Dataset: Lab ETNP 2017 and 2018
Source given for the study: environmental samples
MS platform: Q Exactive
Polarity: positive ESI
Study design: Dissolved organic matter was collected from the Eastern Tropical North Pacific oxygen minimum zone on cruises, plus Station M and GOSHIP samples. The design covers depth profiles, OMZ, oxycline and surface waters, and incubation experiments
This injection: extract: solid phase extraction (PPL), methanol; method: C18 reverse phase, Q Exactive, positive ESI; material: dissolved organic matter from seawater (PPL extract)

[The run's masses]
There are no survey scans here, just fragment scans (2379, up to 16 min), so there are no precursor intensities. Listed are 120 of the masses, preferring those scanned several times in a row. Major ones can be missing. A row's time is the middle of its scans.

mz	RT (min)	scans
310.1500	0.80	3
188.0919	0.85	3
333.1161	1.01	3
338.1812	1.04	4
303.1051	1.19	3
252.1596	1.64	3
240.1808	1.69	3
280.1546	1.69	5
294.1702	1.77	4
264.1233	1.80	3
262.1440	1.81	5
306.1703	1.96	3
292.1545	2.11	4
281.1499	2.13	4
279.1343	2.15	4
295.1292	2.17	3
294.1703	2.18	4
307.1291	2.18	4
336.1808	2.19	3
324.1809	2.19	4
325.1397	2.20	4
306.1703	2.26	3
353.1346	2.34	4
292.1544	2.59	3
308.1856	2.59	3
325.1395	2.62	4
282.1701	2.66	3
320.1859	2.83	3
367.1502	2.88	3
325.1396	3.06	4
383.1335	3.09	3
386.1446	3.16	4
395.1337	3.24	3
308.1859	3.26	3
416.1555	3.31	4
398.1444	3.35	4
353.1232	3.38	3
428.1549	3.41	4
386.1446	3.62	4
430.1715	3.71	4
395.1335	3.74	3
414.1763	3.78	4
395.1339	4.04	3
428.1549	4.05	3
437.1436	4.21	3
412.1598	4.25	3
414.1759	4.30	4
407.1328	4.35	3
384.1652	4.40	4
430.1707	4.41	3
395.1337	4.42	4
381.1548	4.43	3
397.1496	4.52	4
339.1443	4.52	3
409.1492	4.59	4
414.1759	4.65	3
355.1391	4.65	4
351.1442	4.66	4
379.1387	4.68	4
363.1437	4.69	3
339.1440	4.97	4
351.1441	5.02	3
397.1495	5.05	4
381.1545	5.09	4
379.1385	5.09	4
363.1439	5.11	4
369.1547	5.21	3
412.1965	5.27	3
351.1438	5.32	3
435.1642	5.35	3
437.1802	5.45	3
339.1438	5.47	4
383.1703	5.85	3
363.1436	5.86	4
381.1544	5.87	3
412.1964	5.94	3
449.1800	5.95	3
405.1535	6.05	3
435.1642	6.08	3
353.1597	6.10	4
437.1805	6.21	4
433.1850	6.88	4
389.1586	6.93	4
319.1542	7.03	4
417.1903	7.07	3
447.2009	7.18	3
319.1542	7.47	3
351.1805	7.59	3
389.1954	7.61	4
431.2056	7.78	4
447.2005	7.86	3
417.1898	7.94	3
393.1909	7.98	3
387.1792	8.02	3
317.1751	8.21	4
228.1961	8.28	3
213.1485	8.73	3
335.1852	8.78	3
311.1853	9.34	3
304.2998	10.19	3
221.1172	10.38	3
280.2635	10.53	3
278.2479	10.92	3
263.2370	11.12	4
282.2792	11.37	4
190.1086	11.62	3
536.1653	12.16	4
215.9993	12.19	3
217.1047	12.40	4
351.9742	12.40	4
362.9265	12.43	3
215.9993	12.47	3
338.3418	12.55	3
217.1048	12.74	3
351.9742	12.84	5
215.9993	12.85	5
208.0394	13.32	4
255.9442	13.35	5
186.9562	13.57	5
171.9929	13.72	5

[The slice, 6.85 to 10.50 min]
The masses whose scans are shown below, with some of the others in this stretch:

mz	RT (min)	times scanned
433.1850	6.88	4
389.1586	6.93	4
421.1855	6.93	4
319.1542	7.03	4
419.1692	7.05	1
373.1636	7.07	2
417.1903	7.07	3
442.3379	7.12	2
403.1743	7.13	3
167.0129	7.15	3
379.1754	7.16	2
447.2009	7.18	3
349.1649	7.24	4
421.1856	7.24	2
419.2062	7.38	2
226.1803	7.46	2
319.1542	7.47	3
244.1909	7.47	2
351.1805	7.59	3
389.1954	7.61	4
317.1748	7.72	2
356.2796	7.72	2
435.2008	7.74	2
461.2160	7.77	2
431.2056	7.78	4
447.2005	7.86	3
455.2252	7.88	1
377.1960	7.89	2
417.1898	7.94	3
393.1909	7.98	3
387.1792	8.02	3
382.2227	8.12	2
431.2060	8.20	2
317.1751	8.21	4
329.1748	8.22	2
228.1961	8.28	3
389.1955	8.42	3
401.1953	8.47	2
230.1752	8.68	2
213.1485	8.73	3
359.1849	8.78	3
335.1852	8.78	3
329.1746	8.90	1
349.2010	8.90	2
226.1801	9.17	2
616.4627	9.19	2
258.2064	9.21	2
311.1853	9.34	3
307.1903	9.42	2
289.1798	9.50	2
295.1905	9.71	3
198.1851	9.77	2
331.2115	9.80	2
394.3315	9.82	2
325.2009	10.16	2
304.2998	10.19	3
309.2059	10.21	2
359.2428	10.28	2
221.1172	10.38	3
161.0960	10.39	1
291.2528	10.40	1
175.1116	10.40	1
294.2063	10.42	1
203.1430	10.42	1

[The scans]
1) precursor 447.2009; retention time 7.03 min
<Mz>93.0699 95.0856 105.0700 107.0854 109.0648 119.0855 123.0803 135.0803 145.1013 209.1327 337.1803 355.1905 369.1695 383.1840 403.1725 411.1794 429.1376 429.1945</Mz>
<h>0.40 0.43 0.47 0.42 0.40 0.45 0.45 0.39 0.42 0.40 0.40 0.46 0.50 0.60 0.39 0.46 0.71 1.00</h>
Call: Ion formula probably C24H31O8+. Confidence 0.87.
Fragment ions: 411.1794 = C24H27O6+ loss of 2 H2O; 369.1695 = C22H25O5+ loss of C2H6O3; 355.1905 = C22H27O4+ loss of C2H4O4; 337.1803 = C22H25O3+; 209.1327 = C16H17+; 145.1013 = C11H13+; 135.0803 = C9H11O+; 123.0803 = C8H11O+; 119.0855 = C9H11+; 109.0648 = C7H9O+; 107.0854 = C8H11+; 105.0700 = C8H9+; 95.0856 = C7H11+; 93.0699 = C7H9+

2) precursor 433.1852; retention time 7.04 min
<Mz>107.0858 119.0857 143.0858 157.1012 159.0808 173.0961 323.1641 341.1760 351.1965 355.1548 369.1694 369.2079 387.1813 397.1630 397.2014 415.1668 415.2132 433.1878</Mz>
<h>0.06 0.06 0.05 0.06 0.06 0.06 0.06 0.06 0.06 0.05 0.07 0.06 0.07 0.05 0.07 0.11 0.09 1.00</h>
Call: Ion C23H29O8+, likely [M+H]+ of C23H28O8; structure open. This scan alone may not settle the call. Confidence 0.76.
Fragment ions: 433.1878 = C23H29O8+ (precursor); 387.1813 = C22H27O6+ loss of CH2O2; 369.1694 = C22H25O5+ loss of CH2O2 + H2O; 355.1548 = C21H23O5+ loss of C2H6O3; 323.1641 = C21H23O3+; 173.0961 = C12H13O+; 159.0808 = C11H11O+; 157.1012 = C12H13+; 143.0858 = C11H11+; 119.0857 = C9H11+; 107.0858 = C8H11+

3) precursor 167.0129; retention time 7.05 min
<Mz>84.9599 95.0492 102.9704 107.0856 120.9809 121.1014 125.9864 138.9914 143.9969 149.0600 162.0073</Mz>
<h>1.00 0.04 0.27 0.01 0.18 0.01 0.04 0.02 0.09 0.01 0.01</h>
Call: Likely inorganic or metal-containing ion. Confidence 0.80.

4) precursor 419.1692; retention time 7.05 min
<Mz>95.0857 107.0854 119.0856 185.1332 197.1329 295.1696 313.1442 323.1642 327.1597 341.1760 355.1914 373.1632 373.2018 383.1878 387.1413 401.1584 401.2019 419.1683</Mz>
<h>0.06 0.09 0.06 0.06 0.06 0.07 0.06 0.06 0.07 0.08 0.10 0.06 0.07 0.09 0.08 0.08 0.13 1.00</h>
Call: Ion formula probably C22H27O8+. This scan alone may not settle the call. Confidence 0.89.
Fragment ions: 419.1683 = C22H27O8+ (precursor); 327.1597 = C20H23O4+ loss of C2H4O4; 323.1642 = C21H23O3+ loss of CH4O5; 313.1442 = C19H21O4+; 295.1696 = C20H23O2+; 197.1329 = C15H17+; 185.1332 = C14H17+; 119.0856 = C9H11+; 107.0854 = C8H11+; 95.0857 = C7H11+

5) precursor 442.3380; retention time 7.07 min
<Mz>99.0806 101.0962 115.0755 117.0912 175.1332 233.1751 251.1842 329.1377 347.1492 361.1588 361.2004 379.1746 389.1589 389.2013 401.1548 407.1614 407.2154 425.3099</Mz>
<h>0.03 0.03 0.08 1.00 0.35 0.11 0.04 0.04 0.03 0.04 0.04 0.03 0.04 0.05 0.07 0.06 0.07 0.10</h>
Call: [M+NH4]+ of C21H44O8, probably PPG (7), CC(O)COC(C)COC(C)COC(C)COC(C)COC(C)COC(C)CO. Confidence 0.72. Class: Organooxygen compounds.
Structure candidates for C21H44O8 [M+NH4]+, most likely first: PPG (7), CC(O)COC(C)COC(C)COC(C)COC(C)COC(C)COC(C)CO 72%; CC(O)COCC(C)OCC(C)OCC(C)OCC(C)OCC(C)OCC(C)O 4%; something else 24%
Fragment ions: 425.3099 = C21H45O8+ loss of NH3; 233.1751 = C12H25O4+; 175.1332 = C9H19O3+; 117.0912 = C6H13O2+; 115.0755 = C6H11O2+

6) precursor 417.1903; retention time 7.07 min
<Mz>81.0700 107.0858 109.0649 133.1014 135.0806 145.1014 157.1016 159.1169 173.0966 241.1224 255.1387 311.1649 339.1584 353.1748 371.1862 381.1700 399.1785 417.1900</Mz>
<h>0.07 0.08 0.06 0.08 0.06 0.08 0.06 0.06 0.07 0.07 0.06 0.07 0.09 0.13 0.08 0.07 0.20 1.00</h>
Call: Composition C23H29O7+; not identified further. Confidence 0.96.
Fragment ions: 417.1900 = C23H29O7+ (precursor); 381.1700 = C23H25O5+ loss of 2 H2O; 371.1862 = C22H27O5+ loss of CH2O2; 353.1748 = C22H25O4+ loss of CH2O2 + H2O; 339.1584 = C21H23O4+ loss of C2H6O3; 311.1649 = C20H23O3+; 255.1387 = C17H19O2+; 241.1224 = C16H17O2+; 173.0966 = C12H13O+; 159.1169 = C12H15+; 157.1016 = C12H13+; 145.1014 = C11H13+; 135.0806 = C9H11O+; 133.1014 = C10H13+; 109.0649 = C7H9O+; 107.0858 = C8H11+; 81.0700 = C6H9+

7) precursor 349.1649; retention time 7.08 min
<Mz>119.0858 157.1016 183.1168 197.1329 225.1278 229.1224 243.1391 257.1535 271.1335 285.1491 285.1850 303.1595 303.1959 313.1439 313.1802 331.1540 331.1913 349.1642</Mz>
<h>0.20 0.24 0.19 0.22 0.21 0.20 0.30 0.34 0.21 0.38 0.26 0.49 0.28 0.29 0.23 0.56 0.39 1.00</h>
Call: Ion C19H25O6+, likely [M+H]+ of C19H24O6; structure open. Confidence 0.88.
Fragment ions: 349.1642 = C19H25O6+ (precursor); 331.1540 = C19H23O5+ loss of H2O; 313.1439 = C19H21O4+ loss of 2 H2O; 303.1595 = C18H23O4+ loss of CH2O2; 285.1491 = C18H21O3+ loss of CH2O2 + H2O; 271.1335 = C17H19O3+ loss of C2H6O3; 257.1535 = C17H21O2+ loss of C2H4O4; 229.1224 = C15H17O2+; 225.1278 = C16H17O+; 197.1329 = C15H17+; 183.1168 = C14H15+; 157.1016 = C12H13+; 119.0858 = C9H11+

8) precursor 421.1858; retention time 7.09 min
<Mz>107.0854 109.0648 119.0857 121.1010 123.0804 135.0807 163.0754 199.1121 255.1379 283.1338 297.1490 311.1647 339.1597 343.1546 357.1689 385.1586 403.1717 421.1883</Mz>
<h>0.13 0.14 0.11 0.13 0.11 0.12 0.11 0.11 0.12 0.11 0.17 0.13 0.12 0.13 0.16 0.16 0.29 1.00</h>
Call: Ion C22H29O8+, likely [M+H]+ of C22H28O8; structure open. Confidence 0.88.
Fragment ions: 421.1883 = C22H29O8+ (precursor); 357.1689 = C21H25O5+ loss of CH2O2 + H2O; 343.1546 = C20H23O5+ loss of C2H6O3; 339.1597 = C21H23O4+; 311.1647 = C20H23O3+; 297.1490 = C19H21O3+; 283.1338 = C18H19O3+; 255.1379 = C17H19O2+; 199.1121 = C14H15O+; 163.0754 = C10H11O2+; 135.0807 = C9H11O+; 123.0804 = C8H11O+; 121.1010 = C9H13+; 119.0857 = C9H11+; 109.0648 = C7H9O+; 107.0854 = C8H11+

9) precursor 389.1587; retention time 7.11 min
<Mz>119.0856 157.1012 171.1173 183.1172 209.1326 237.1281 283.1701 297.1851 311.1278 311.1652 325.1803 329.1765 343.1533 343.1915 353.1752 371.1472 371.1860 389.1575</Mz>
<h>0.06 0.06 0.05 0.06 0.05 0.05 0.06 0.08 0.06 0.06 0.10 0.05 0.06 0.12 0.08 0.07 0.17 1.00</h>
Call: Ion formula probably C19H26NaO7+. Confidence 0.74.
Fragment ions: 389.1575 = C19H26NaO7+ (precursor); 371.1472 = C19H24NaO6+ loss of H2O; 311.1278 = C19H19O4+; 237.1281 = C17H17O+; 209.1326 = C16H17+; 183.1172 = C14H15+; 171.1173 = C13H15+; 157.1012 = C12H13+; 119.0856 = C9H11+

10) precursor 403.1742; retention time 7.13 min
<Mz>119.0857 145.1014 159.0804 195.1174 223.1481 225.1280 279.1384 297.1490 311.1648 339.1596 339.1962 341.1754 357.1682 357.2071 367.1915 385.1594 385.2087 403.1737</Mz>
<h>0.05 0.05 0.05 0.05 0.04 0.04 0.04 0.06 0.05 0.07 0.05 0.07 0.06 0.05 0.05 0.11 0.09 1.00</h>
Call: Ion formula probably C20H28NaO7+. This scan alone may not settle the call. Confidence 0.70.
Fragment ions: 403.1737 = C20H28NaO7+ (precursor); 357.1682 = C19H26NaO5+ loss of CH2O2; 311.1648 = C20H23O3+; 297.1490 = C19H21O3+; 279.1384 = C19H19O2+; 225.1280 = C16H17O+; 223.1481 = C17H19+; 195.1174 = C15H15+; 159.0804 = C11H11O+; 145.1014 = C11H13+; 119.0857 = C9H11+

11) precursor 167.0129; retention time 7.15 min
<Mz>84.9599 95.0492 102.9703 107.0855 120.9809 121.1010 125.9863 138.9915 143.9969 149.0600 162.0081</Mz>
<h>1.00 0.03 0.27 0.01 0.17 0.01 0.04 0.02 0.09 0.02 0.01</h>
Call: Likely inorganic or metal-containing ion. Confidence 0.80.

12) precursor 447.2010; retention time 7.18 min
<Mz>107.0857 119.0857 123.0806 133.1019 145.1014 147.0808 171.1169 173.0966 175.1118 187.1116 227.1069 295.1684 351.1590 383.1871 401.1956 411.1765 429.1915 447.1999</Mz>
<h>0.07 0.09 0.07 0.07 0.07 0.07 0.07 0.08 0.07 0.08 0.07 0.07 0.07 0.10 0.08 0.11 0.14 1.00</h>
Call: Ion C24H31O8+, likely [M+H]+ of C24H30O8; structure open. Confidence 0.83.
Fragment ions: 447.1999 = C24H31O8+ (precursor); 429.1915 = C24H29O7+ loss of H2O; 401.1956 = C23H29O6+ loss of CH2O2; 351.1590 = C22H23O4+; 295.1684 = C20H23O2+; 227.1069 = C15H15O2+; 187.1116 = C13H15O+; 175.1118 = C12H15O+; 173.0966 = C12H13O+; 171.1169 = C13H15+; 147.0808 = C10H11O+; 145.1014 = C11H13+; 133.1019 = C10H13+; 123.0806 = C8H11O+; 119.0857 = C9H11+; 107.0857 = C8H11+

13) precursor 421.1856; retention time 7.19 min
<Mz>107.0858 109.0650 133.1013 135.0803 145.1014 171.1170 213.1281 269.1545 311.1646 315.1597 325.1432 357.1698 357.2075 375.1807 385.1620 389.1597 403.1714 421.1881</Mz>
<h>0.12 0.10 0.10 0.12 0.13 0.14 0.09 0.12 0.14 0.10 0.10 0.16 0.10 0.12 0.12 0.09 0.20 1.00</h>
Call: Ion C22H29O8+, likely [M+H]+ of C22H28O8; structure open. Confidence 0.85.
Structure candidates for C22H28O8 [M+H]+, most likely first: CC1CC12C(=O)C1=C(C(=O)C2O)C2(C)CCCC(C)(CC(=O)O)C2C(O)C1OC=O 10%; something else 90%
Fragment ions: 421.1881 = C22H29O8+ (precursor); 389.1597 = C21H25O7+ loss of CH4O; 375.1807 = C21H27O6+ loss of CH2O2; 357.1698 = C21H25O5+ loss of CH2O2 + H2O; 325.1432 = C20H21O4+; 315.1597 = C19H23O4+; 311.1646 = C20H23O3+; 269.1545 = C18H21O2+; 213.1281 = C15H17O+; 171.1170 = C13H15+; 145.1014 = C11H13+; 135.0803 = C9H11O+; 133.1013 = C10H13+; 109.0650 = C7H9O+; 107.0858 = C8H11+

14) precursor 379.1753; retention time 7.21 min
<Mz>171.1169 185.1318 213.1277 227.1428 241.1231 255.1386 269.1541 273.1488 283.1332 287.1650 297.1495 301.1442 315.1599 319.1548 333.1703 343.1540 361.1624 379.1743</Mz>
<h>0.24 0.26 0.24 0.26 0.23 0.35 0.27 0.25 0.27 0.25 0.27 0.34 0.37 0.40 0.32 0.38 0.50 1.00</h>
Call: Ion C20H27O7+, likely [M+H]+ of C20H26O7; structure open. Confidence 0.91.
Fragment ions: 379.1743 = C20H27O7+ (precursor); 343.1540 = C20H23O5+ loss of 2 H2O; 333.1703 = C19H25O5+ loss of CH2O2; 319.1548 = C18H23O5+ loss of C2H4O2; 315.1599 = C19H23O4+ loss of CH2O2 + H2O; 301.1442 = C18H21O4+ loss of C2H6O3; 297.1495 = C19H21O3+; 287.1650 = C18H23O3+ loss of C2H4O4; 283.1332 = C18H19O3+; 273.1488 = C17H21O3+; 269.1541 = C18H21O2+; 255.1386 = C17H19O2+; 241.1231 = C16H17O2+; 227.1428 = C16H19O+; 213.1277 = C15H17O+; 185.1318 = C14H17+; 171.1169 = C13H15+

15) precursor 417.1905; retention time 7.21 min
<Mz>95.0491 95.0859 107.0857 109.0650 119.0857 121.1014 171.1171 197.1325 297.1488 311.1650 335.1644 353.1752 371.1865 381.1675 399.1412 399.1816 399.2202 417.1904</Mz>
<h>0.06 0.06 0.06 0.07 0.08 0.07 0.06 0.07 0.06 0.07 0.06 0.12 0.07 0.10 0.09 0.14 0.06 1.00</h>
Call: Ion C23H29O7+, likely [M+H]+ of C23H28O7; structure open. Confidence 0.83.
Fragment ions: 417.1904 = C23H29O7+ (precursor); 399.1816 = C23H27O6+ loss of H2O; 371.1865 = C22H27O5+ loss of CH2O2; 353.1752 = C22H25O4+ loss of CH2O2 + H2O; 335.1644 = C22H23O3+; 311.1650 = C20H23O3+; 297.1488 = C19H21O3+; 197.1325 = C15H17+; 171.1171 = C13H15+; 121.1014 = C9H13+; 119.0857 = C9H11+; 109.0650 = C7H9O+; 107.0857 = C8H11+; 95.0859 = C7H11+; 95.0491 = C6H7O+

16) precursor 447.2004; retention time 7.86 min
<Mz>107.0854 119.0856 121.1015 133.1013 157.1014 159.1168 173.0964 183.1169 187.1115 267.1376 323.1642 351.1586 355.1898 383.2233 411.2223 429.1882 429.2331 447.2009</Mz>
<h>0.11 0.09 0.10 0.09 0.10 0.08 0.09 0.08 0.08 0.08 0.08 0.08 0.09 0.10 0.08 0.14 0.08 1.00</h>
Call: Composition C24H31O8+; not identified further. This scan alone may not settle the call. Confidence 0.96.
Fragment ions: 447.2009 = C24H31O8+ (precursor); 355.1898 = C22H27O4+ loss of C2H4O4; 351.1586 = C22H23O4+; 323.1642 = C21H23O3+; 267.1376 = C18H19O2+; 187.1115 = C13H15O+; 183.1169 = C14H15+; 173.0964 = C12H13O+; 159.1168 = C12H15+; 157.1014 = C12H13+; 133.1013 = C10H13+; 121.1015 = C9H13+; 119.0856 = C9H11+; 107.0854 = C8H11+

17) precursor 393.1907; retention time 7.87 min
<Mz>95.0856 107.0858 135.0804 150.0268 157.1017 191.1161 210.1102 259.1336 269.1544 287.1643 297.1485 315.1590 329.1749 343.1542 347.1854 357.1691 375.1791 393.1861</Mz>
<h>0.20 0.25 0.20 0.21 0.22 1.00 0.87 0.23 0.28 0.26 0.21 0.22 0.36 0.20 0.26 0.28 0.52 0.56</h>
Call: Ion C21H29O7+, likely [M+H]+ of C21H28O7; structure open. Confidence 0.87.
Fragment ions: 357.1691 = C21H25O5+ loss of 2 H2O; 347.1854 = C20H27O5+ loss of CH2O2; 343.1542 = C20H23O5+; 329.1749 = C20H25O4+ loss of CH2O2 + H2O; 315.1590 = C19H23O4+ loss of C2H6O3; 297.1485 = C19H21O3+; 287.1643 = C18H23O3+; 269.1544 = C18H21O2+; 259.1336 = C16H19O3+; 157.1017 = C12H13+; 135.0804 = C9H11O+; 107.0858 = C8H11+; 95.0856 = C7H11+

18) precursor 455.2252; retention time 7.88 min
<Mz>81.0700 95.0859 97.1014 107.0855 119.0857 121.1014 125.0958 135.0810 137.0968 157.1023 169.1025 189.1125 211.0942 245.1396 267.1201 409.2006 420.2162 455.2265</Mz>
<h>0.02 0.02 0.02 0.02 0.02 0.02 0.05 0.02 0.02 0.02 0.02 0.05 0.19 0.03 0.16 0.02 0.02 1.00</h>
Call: Ion formula probably C21H36NaO9+.
Fragment ions: 455.2265 = C21H36NaO9+ (precursor); 267.1201 = C12H20NaO5+; 211.0942 = C9H16NaO4+; 189.1125 = C9H17O4+; 137.0968 = C9H13O+; 135.0810 = C9H11O+; 125.0958 = C8H13O+; 121.1014 = C9H13+; 119.0857 = C9H11+; 107.0855 = C8H11+; 97.1014 = C7H13+; 95.0859 = C7H11+; 81.0700 = C6H9+

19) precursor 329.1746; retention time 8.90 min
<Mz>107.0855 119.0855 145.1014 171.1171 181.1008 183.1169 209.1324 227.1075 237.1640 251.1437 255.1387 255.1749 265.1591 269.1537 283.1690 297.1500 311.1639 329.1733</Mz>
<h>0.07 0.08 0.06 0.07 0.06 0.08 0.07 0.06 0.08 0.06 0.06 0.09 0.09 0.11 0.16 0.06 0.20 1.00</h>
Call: Composition C20H25O4+; not identified further. Confidence 0.99.
Fragment ions: 329.1733 = C20H25O4+ (precursor); 311.1639 = C20H23O3+ loss of H2O; 283.1690 = C19H23O2+ loss of CH2O2; 269.1537 = C18H21O2+ loss of C2H4O2; 265.1591 = C19H21O+ loss of CH2O2 + H2O; 255.1749 = C18H23O+ loss of C2H2O3; 255.1387 = C17H19O2+ loss of C3H6O2; 251.1437 = C18H19O+ loss of C2H6O3; 237.1640 = C18H21+ loss of C2H4O4; 227.1075 = C15H15O2+; 209.1324 = C16H17+; 183.1169 = C14H15+; 181.1008 = C14H13+; 171.1171 = C13H15+; 145.1014 = C11H13+; 119.0855 = C9H11+; 107.0855 = C8H11+

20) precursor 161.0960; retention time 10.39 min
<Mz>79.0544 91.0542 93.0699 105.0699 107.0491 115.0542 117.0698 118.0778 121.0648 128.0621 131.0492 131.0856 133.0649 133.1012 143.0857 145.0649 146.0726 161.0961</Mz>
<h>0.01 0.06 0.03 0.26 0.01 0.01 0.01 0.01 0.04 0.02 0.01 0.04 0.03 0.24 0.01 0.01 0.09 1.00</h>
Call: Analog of 4-Phenyl-3-buten-2-one (CC(=O)C=Cc1ccccc1); mass difference +14.0157, +CH2. Ion C11H13O+, neutral C11H12O. Reads as one more CH2 (methylated form or homolog). The formula is firmer than the structure.
Fragment ions: 161.0961 = C11H13O+ (precursor); 146.0726 = C10H10O+•; 145.0649 = C10H9O+ loss of CH4; 143.0857 = C11H11+ loss of H2O; 133.1012 = C10H13+ loss of CO; 131.0856 = C10H11+ loss of CH2O; 131.0492 = C9H7O+ loss of C2H6; 121.0648 = C8H9O+ loss of C3H4; 117.0698 = C9H9+ loss of C2H4O; 115.0542 = C9H7+ loss of C2H6O; 107.0491 = C7H7O+ loss of C4H6; 105.0699 = C8H9+ loss of C3H4O; 93.0699 = C7H9+ loss of C4H4O; 91.0542 = C7H7+ loss of C4H6O; 79.0544 = C6H7+ loss of C5H6O

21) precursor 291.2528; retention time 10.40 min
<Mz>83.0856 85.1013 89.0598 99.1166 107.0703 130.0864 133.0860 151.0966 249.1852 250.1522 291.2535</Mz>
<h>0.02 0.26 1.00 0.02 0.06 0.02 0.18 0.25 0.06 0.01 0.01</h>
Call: Ion C16H35O4+, likely [M+H]+ of C16H34O4; structure open. Confidence 1.00. Class: Organooxygen compounds.
Fragment ions: 291.2535 = C16H35O4+ (precursor); 151.0966 = C6H15O4+; 107.0703 = C4H11O3+; 85.1013 = C6H13+

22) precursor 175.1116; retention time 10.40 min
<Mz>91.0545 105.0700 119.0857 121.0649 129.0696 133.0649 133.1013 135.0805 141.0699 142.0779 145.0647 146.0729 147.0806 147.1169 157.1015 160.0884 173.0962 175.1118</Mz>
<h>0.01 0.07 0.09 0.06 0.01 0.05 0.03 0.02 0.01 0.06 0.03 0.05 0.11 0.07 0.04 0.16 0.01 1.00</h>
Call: Composition C12H15O+; not identified further. Confidence 1.00.
Fragment ions: 175.1118 = C12H15O+ (precursor); 160.0884 = C11H12O+•; 157.1015 = C12H13+ loss of H2O; 147.1169 = C11H15+ loss of CO; 147.0806 = C10H11O+ loss of C2H4; 146.0729 = C10H10O+•; 145.0647 = C10H9O+ loss of C2H6; 142.0779 = C11H10+•; 141.0699 = C11H9+; 135.0805 = C9H11O+ loss of C3H4; 133.1013 = C10H13+ loss of C2H2O; 133.0649 = C9H9O+ loss of C3H6; 129.0696 = C10H9+ loss of C2H6O; 121.0649 = C8H9O+ loss of C4H6; 119.0857 = C9H11+ loss of C3H4O; 105.0700 = C8H9+ loss of C4H6O; 91.0545 = C7H7+ loss of C5H8O

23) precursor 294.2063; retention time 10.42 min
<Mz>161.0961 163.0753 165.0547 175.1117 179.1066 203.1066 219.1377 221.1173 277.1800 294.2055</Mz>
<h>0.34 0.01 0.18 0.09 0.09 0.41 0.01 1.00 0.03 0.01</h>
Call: Composition C17H28NO3+; not identified further. Confidence 1.00. Class: Benzene and substituted derivatives.
Fragment ions: 294.2055 = C17H28NO3+ (precursor); 221.1173 = C13H17O3+ loss of C4H11N; 179.1066 = C11H15O2+; 175.1117 = C12H15O+; 165.0547 = C9H9O3+; 161.0961 = C11H13O+

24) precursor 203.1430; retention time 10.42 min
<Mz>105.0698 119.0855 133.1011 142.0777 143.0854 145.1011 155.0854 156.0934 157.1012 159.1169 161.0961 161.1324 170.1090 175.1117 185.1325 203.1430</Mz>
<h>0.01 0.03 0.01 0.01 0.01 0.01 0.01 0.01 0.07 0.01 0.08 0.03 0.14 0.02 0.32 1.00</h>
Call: Composition C14H19O+; not identified further. Confidence 1.00.
Fragment ions: 203.1430 = C14H19O+ (precursor); 185.1325 = C14H17+ loss of H2O; 175.1117 = C12H15O+ loss of C2H4; 170.1090 = C13H14+•; 161.1324 = C12H17+ loss of C2H2O; 161.0961 = C11H13O+ loss of C3H6; 157.1012 = C12H13+ loss of C2H6O; 119.0855 = C9H11+ loss of C5H8O

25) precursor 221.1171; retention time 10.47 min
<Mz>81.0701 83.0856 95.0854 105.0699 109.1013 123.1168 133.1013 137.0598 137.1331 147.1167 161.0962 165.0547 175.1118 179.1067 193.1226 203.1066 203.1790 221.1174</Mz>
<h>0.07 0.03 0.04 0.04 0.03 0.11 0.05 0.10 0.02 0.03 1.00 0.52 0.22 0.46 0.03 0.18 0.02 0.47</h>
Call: Composition C13H17O3+; not identified further. Confidence 1.00.
Fragment ions: 221.1174 = C13H17O3+ (precursor); 203.1066 = C13H15O2+ loss of H2O; 179.1067 = C11H15O2+ loss of C2H2O; 175.1118 = C12H15O+ loss of CH2O2; 165.0547 = C9H9O3+ loss of C4H8; 161.0962 = C11H13O+ loss of C2H4O2; 137.0598 = C8H9O2+ loss of C5H8O; 133.1013 = C10H13+ loss of C3H4O3; 123.1168 = C9H15+ loss of C4H2O3; 95.0854 = C7H11+; 81.0701 = C6H9+

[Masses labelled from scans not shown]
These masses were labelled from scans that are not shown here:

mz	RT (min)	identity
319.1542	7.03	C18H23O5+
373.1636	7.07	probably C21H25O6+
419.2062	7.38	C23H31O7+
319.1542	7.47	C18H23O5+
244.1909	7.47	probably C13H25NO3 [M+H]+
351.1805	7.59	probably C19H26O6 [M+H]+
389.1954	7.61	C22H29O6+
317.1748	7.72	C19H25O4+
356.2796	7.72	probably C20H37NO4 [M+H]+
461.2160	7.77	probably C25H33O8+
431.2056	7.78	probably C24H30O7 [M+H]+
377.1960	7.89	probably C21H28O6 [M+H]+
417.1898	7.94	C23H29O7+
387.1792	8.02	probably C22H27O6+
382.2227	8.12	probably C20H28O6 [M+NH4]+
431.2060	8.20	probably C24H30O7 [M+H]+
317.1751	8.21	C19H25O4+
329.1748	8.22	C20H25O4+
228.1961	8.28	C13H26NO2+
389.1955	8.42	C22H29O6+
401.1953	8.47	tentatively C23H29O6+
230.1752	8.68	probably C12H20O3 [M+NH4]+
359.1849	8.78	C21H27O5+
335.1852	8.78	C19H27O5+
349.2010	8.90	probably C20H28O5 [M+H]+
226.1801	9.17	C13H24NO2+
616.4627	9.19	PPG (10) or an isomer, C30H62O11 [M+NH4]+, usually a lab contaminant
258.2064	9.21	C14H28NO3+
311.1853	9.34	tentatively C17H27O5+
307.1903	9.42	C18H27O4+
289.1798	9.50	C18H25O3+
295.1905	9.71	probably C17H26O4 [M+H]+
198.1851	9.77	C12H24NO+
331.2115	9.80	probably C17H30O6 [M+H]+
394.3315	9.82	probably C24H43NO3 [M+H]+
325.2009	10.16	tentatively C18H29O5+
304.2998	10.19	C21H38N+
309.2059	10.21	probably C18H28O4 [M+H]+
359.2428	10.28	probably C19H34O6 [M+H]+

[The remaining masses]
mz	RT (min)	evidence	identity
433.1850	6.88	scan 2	probably C23H28O8 [M+H]+
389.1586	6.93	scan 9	tentatively C19H26NaO7+
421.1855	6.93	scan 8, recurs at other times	probably C22H28O8 [M+H]+ (perhaps background, or a peak's tail)
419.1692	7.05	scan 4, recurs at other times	tentatively C22H27O8+ (perhaps background, or a peak's tail)
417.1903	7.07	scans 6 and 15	probably C23H28O7 [M+H]+
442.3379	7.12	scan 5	likely PPG (7), C21H44O8 [M+NH4]+, usually a lab contaminant
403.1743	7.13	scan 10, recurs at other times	tentatively C20H28NaO7+ (perhaps background, or a peak's tail)
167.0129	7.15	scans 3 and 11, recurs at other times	probably an inorganic or metal-containing ion (perhaps background, or a peak's tail)
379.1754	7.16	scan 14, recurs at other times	probably C20H26O7 [M+H]+ (perhaps background, or a peak's tail)
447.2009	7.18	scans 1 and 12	probably C24H30O8 [M+H]+
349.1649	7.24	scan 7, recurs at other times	probably C19H24O6 [M+H]+ (perhaps background, or a peak's tail)
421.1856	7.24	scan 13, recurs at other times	probably C22H28O8 [M+H]+ (perhaps background, or a peak's tail)
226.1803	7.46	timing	probably [M+H-H2O]+ of the molecule that gives 244.1909 (C13H25NO3)
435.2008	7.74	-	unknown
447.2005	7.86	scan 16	probably C24H31O8+
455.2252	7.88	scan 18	tentatively C21H36NaO9+
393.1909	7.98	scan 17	probably C21H28O7 [M+H]+
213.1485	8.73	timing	probably [M+H]+ of the molecule that gives 230.1752 (C12H20O3)
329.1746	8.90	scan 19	C20H25O4+
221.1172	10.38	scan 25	C13H17O3+
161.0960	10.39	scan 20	C11H13O+
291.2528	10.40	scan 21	probably C16H34O4 [M+H]+
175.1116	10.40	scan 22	C12H15O+
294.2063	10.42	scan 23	C17H28NO3+
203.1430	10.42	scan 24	C14H19O+

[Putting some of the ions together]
- At 7.47 min, 2 masses probably come from one molecule, C13H25NO3: 244.1909 [M+H]+ and 226.1803 [M+H-H2O]+.
- At 8.68 min, 2 masses probably come from one molecule, C12H20O3: 230.1752 [M+NH4]+ and 213.1485 [M+H]+.